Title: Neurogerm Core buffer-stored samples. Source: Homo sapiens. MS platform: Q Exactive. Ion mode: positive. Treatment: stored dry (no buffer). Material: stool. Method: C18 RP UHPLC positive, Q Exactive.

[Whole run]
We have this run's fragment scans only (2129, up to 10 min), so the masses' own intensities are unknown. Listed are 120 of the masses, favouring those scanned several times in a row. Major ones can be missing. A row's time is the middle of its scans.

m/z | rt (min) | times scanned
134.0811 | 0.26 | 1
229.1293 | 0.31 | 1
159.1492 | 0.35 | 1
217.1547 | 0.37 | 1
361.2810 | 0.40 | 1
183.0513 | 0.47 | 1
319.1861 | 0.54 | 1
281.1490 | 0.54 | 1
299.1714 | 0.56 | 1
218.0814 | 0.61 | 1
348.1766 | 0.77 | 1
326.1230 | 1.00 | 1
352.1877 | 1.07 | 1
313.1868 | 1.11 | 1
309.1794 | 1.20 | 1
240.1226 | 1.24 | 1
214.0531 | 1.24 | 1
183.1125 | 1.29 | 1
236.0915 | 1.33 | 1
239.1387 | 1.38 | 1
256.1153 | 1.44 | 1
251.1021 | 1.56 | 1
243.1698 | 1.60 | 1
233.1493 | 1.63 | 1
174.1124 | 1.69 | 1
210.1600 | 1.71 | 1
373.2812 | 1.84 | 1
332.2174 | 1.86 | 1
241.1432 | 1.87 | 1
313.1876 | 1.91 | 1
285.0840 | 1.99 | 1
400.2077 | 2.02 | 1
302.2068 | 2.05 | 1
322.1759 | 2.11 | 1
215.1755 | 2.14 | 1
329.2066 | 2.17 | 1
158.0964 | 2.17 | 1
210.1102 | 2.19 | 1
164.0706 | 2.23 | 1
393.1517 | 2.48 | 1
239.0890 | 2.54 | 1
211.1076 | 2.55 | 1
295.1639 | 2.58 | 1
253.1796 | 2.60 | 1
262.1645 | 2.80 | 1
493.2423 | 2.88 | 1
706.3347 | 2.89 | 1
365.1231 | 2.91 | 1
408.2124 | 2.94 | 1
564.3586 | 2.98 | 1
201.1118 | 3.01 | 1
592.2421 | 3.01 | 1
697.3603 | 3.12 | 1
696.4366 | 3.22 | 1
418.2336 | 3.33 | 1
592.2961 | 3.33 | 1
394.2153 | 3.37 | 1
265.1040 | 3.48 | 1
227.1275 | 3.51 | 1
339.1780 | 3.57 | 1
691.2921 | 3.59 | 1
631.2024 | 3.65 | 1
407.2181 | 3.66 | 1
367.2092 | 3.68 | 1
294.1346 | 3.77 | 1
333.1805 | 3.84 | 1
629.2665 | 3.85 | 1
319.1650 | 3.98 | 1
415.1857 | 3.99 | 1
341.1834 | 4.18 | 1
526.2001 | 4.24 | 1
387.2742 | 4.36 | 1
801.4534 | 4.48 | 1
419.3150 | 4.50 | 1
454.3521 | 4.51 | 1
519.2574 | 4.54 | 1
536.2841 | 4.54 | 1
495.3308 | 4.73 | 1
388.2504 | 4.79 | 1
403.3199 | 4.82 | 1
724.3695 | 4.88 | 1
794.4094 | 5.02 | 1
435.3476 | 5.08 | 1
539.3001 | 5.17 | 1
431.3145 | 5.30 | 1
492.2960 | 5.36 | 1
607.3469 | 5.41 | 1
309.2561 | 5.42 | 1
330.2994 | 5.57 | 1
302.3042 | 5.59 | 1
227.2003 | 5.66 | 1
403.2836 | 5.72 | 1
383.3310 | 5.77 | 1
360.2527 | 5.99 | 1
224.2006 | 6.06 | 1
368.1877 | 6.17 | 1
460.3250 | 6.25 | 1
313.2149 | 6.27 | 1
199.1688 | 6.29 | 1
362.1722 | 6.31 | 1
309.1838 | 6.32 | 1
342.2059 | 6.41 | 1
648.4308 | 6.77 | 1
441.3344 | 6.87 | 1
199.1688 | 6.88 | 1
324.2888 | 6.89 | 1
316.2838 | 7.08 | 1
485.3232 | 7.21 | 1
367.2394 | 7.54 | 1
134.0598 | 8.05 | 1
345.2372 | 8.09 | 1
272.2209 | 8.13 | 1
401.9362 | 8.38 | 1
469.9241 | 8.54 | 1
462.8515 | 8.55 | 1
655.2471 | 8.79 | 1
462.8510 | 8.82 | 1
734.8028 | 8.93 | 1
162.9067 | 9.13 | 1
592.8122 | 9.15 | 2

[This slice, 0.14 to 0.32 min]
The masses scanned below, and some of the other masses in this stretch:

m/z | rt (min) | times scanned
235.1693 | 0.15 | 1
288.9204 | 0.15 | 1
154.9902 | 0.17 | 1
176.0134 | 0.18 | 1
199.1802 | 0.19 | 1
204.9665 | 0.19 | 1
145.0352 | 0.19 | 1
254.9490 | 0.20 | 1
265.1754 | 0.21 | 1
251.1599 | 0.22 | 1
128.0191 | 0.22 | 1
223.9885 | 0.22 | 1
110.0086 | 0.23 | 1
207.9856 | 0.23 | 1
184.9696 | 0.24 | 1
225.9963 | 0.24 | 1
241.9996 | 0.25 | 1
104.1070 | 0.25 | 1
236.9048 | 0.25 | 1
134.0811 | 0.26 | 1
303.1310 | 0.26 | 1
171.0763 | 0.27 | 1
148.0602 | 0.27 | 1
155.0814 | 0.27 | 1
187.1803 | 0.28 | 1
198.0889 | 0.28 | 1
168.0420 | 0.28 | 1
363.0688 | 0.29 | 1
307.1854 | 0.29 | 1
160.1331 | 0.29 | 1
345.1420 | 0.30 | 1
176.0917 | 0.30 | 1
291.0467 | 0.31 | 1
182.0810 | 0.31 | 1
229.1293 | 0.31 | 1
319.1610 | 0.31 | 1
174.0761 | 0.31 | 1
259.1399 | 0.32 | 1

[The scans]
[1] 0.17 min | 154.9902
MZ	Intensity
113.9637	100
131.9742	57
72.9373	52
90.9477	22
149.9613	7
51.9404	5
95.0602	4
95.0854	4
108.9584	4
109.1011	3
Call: Reads as inorganic or metal-containing ion.

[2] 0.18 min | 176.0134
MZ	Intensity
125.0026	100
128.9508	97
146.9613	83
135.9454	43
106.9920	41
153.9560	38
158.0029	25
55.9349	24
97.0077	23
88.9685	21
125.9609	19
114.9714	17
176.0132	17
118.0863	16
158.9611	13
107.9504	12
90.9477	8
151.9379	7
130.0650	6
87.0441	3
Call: Reads as inorganic or metal-containing ion. A better scan would help confirm this.

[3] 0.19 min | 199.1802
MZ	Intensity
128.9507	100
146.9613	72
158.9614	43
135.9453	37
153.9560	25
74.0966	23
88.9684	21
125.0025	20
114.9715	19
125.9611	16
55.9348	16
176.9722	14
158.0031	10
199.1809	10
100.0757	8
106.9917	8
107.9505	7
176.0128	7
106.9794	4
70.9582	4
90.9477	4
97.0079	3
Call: Best ion formula, uncertain: C11H23N2O+. A better scan would help confirm this. Some main peaks are unassigned, so the spectrum may be mixed.

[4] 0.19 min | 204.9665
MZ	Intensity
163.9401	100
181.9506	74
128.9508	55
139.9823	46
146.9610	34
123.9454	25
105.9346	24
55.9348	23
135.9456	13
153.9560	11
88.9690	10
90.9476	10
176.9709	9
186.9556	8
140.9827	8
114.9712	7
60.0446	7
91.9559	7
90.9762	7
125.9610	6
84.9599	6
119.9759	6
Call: Reads as inorganic or metal-containing ion.

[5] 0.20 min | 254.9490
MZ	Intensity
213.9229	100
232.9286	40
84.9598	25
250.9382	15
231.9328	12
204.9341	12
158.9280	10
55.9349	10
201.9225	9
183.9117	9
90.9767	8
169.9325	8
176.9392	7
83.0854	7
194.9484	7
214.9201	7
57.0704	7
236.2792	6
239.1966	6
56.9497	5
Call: Reads as inorganic or metal-containing ion.

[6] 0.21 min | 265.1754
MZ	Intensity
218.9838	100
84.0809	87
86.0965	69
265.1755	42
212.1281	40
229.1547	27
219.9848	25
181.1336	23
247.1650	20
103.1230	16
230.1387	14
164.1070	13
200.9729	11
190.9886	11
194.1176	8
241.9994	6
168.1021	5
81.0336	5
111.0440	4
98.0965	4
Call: Ion C11H25N2O5+, likely [M+H]+ of C11H24N2O5; structure open. Class: Organooxygen compounds.
Candidates for C11H24N2O5 [M+H]+, with the chance of each:
- NCCCCCNCC(=O)C(O)C(O)C(O)CO (in silico) (0.11)
- NCCCCCNC(C=O)C(O)C(O)C(O)CO (in silico) (0.03)
- something else (0.86)
Peak formulas, by exact mass:
- 265.1755: C11H25N2O5+ precursor
- 247.1650: C11H23N2O4+ (loss of H2O)
- 230.1387: C11H20NO4+ (loss of H2O + NH3)
- 229.1547: C11H21N2O3+ (loss of 2 H2O)
- 212.1281: C11H18NO3+ (loss of 2 H2O + NH3)
- 194.1176: C11H16NO2+
- 181.1336: C10H17N2O+
- 168.1021: C9H14NO2+
- 164.1070: C10H14NO+
- 111.0440: C6H7O2+
- 103.1230: C5H15N2+
- 98.0965: C6H12N+
- 86.0965: C5H12N+
- 84.0809: C5H10N+
- 81.0336: C5H5O+

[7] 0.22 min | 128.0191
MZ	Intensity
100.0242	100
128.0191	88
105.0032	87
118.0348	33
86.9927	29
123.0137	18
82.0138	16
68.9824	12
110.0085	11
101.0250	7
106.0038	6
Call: Likely magnesium adduct ion: MgC3H6NO3+.

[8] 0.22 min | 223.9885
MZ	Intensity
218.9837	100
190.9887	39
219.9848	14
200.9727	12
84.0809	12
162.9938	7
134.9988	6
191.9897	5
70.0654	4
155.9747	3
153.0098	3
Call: Reads as metal adduct ion.

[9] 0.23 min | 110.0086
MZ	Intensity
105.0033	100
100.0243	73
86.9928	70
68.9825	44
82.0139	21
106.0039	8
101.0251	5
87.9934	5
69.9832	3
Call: Likely magnesium adduct ion: MgC3H4NO2+.

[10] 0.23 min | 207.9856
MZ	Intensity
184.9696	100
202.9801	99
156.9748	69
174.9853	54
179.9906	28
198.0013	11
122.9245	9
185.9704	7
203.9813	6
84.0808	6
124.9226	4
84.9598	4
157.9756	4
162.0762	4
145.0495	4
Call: Reads as inorganic or metal-containing ion.

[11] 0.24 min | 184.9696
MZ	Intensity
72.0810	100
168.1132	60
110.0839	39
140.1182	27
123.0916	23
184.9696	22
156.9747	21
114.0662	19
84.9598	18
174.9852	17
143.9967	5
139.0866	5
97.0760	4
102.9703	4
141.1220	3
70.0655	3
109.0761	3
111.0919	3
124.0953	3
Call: Neutral losses: CO to 156.9747. No formula scored well. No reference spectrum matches.

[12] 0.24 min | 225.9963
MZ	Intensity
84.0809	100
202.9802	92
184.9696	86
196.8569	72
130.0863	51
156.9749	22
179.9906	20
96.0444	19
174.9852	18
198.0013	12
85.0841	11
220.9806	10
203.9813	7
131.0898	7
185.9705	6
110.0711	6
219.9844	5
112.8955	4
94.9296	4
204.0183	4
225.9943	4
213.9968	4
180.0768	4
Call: Neutral losses: CO to 198.0013, CH2O2 to 179.9906. No formula scored well. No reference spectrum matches.

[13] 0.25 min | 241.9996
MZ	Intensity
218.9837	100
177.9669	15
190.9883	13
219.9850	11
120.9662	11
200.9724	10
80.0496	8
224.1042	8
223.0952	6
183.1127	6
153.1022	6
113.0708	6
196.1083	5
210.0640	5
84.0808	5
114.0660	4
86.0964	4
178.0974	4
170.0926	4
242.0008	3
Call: Reads as inorganic or metal-containing ion.

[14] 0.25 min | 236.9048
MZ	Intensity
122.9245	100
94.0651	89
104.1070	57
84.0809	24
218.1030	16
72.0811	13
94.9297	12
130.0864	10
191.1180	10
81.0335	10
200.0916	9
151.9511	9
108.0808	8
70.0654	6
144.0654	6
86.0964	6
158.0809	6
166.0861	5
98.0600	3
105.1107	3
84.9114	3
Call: No formula scored well. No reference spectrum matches.

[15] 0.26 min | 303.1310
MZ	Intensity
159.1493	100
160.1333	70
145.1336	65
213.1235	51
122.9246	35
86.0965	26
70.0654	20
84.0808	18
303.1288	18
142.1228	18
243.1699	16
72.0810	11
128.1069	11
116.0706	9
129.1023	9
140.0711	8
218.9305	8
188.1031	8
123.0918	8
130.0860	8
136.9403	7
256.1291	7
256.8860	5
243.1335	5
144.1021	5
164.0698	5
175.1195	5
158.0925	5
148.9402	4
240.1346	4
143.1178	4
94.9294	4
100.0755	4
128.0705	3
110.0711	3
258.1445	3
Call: Comes out with scan 6, and together they fit one molecule, C11H24N2O5, as [M+H]+ there and [M+K]+ here. The ion is then C11H24KN2O5+.
Peak formulas, by exact mass:
- 303.1288: C11H24KN2O5+ precursor
- 213.1235: C10H17N2O3+
- 164.0698: C9H10NO2+
- 160.1333: C8H18NO2+
- 159.1493: C8H19N2O+
- 145.1336: C7H17N2O+
- 144.1021: C7H14NO2+
- 142.1228: C8H16NO+
- 140.0711: C7H10NO2+
- 130.0860: C6H12NO2+
- 129.1023: C6H13N2O+
- 128.1069: C7H14NO+
- 123.0918: C7H11N2+
- 116.0706: C5H10NO2+
- 86.0965: C5H12N+
- 84.0808: C5H10N+
- 72.0810: C4H10N+
- 70.0654: C4H8N+

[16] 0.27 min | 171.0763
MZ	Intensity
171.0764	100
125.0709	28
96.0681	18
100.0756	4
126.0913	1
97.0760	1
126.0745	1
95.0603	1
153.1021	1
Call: [M+H]+ of C7H10N2O3; best candidate, uncertain: 1-methyl-5-imidazolelactic acid, Cn1cncc1CC(O)C(=O)O. Class: Azoles.
Candidates for C7H10N2O3 [M+H]+, with the chance of each:
- 1-methyl-5-imidazolelactic acid, Cn1cncc1CC(O)C(=O)O (0.64)
- something else (0.36)
Peak formulas, by exact mass:
- 171.0764: C7H11N2O3+ precursor
- 125.0709: C6H9N2O+ (loss of CH2O2)
- 100.0756: C5H10NO+ (loss of C2HNO2)
- 97.0760: C5H9N2+ (loss of C2H2O3)

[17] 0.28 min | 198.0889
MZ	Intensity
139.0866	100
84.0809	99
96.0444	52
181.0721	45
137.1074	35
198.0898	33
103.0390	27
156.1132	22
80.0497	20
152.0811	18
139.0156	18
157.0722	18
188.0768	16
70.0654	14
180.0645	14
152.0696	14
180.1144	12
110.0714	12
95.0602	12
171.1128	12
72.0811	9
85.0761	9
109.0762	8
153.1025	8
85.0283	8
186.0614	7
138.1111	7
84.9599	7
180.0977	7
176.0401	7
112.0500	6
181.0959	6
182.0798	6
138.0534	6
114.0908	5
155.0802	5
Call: Best ion formula, uncertain: C8H17KNO2+. This ion alone may not settle the call.

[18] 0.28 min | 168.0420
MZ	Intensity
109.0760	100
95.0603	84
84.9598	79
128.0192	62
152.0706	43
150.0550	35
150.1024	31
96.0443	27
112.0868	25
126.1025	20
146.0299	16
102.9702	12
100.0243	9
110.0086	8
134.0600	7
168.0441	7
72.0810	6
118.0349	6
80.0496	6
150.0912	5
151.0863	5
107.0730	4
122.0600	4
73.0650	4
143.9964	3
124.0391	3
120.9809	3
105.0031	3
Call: Fragments with one fitting formula: 96.0443 C5H6NO+, 80.0496 C5H6N+, 72.0810 C4H10N+. No formula scored well. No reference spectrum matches.

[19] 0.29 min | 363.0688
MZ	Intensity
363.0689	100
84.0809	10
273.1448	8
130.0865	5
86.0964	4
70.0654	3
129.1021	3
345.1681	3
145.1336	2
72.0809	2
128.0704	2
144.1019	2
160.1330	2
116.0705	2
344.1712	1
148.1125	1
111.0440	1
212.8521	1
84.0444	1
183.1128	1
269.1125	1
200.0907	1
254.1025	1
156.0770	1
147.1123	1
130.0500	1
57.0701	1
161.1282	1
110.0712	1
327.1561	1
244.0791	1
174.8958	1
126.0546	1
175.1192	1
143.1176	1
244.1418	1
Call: Fragments with one fitting formula: 148.1125 C10H14N+, 147.1123 C6H15N2O2+, 145.1336 C7H17N2O+, 144.1019 C7H14NO2+, 130.0865 C6H12NO2+, 130.0500 C5H8NO3+, 116.0705 C5H10NO2+, 111.0440 C6H7O2+, 110.0712 C5H8N3+, 86.0964 C5H12N+, 84.0809 C5H10N+, 84.0444 C4H6NO+, 72.0809 C4H10N+, 70.0654 C4H8N+, 57.0701 C4H9+. Possible markers: 86.0964 (leucine or isoleucine immonium), 84.0809 (lysine or pipecolate immonium), 70.0654 (proline immonium). No formula scored well. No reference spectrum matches.

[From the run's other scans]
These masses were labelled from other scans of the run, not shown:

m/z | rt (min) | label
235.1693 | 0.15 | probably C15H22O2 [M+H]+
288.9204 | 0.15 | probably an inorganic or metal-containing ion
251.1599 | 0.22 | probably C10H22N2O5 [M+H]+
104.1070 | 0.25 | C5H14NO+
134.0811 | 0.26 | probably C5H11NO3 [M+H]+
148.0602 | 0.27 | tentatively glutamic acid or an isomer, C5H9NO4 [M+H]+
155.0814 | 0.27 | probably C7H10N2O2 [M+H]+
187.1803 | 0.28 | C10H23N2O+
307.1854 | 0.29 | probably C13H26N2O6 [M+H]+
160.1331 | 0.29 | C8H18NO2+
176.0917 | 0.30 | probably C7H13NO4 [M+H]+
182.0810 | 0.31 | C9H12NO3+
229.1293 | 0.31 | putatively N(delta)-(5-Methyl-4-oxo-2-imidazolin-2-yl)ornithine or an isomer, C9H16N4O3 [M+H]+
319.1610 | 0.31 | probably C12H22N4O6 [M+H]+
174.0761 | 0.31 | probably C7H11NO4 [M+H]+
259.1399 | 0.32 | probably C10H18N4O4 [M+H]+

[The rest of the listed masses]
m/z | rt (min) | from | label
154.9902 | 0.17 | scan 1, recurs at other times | probably an inorganic or metal-containing ion (perhaps background, or a peak's tail)
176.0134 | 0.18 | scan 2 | probably an inorganic or metal-containing ion
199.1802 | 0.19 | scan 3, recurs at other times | tentatively C11H23N2O+ (the spectrum may be mixed) (perhaps background, or a peak's tail)
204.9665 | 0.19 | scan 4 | probably an inorganic or metal-containing ion
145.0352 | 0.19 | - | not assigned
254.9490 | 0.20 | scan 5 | probably an inorganic or metal-containing ion
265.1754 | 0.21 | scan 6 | probably C11H24N2O5 [M+H]+
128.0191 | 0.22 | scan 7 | probably a magnesium adduct ion
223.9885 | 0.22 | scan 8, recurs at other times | probably a metal adduct ion (perhaps background, or a peak's tail)
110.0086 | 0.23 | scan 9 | probably a magnesium adduct ion
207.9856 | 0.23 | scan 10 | probably an inorganic or metal-containing ion
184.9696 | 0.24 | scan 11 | not assigned
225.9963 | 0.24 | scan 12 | not assigned
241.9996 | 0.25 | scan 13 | probably an inorganic or metal-containing ion
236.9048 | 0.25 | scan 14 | not assigned
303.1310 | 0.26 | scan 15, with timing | probably [M+K]+ of the molecule that gives 265.1754 (C11H24N2O5)
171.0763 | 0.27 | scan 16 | tentatively 1-methyl-5-imidazolelactic acid, C7H10N2O3 [M+H]+
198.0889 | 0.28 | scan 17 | tentatively C8H17KNO2+
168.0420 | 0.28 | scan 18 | not assigned
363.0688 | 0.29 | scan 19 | not assigned
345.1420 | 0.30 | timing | probably [M+K]+ of the molecule that gives 307.1854 (C13H26N2O6)
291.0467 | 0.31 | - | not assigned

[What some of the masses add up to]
- At 0.21 min, 2 masses probably come from one molecule, C11H24N2O5: 265.1754 [M+H]+ and 303.1310 [M+K]+.
- At 0.29 min, 2 masses probably come from one molecule, C13H26N2O6: 307.1854 [M+H]+ and 345.1420 [M+K]+.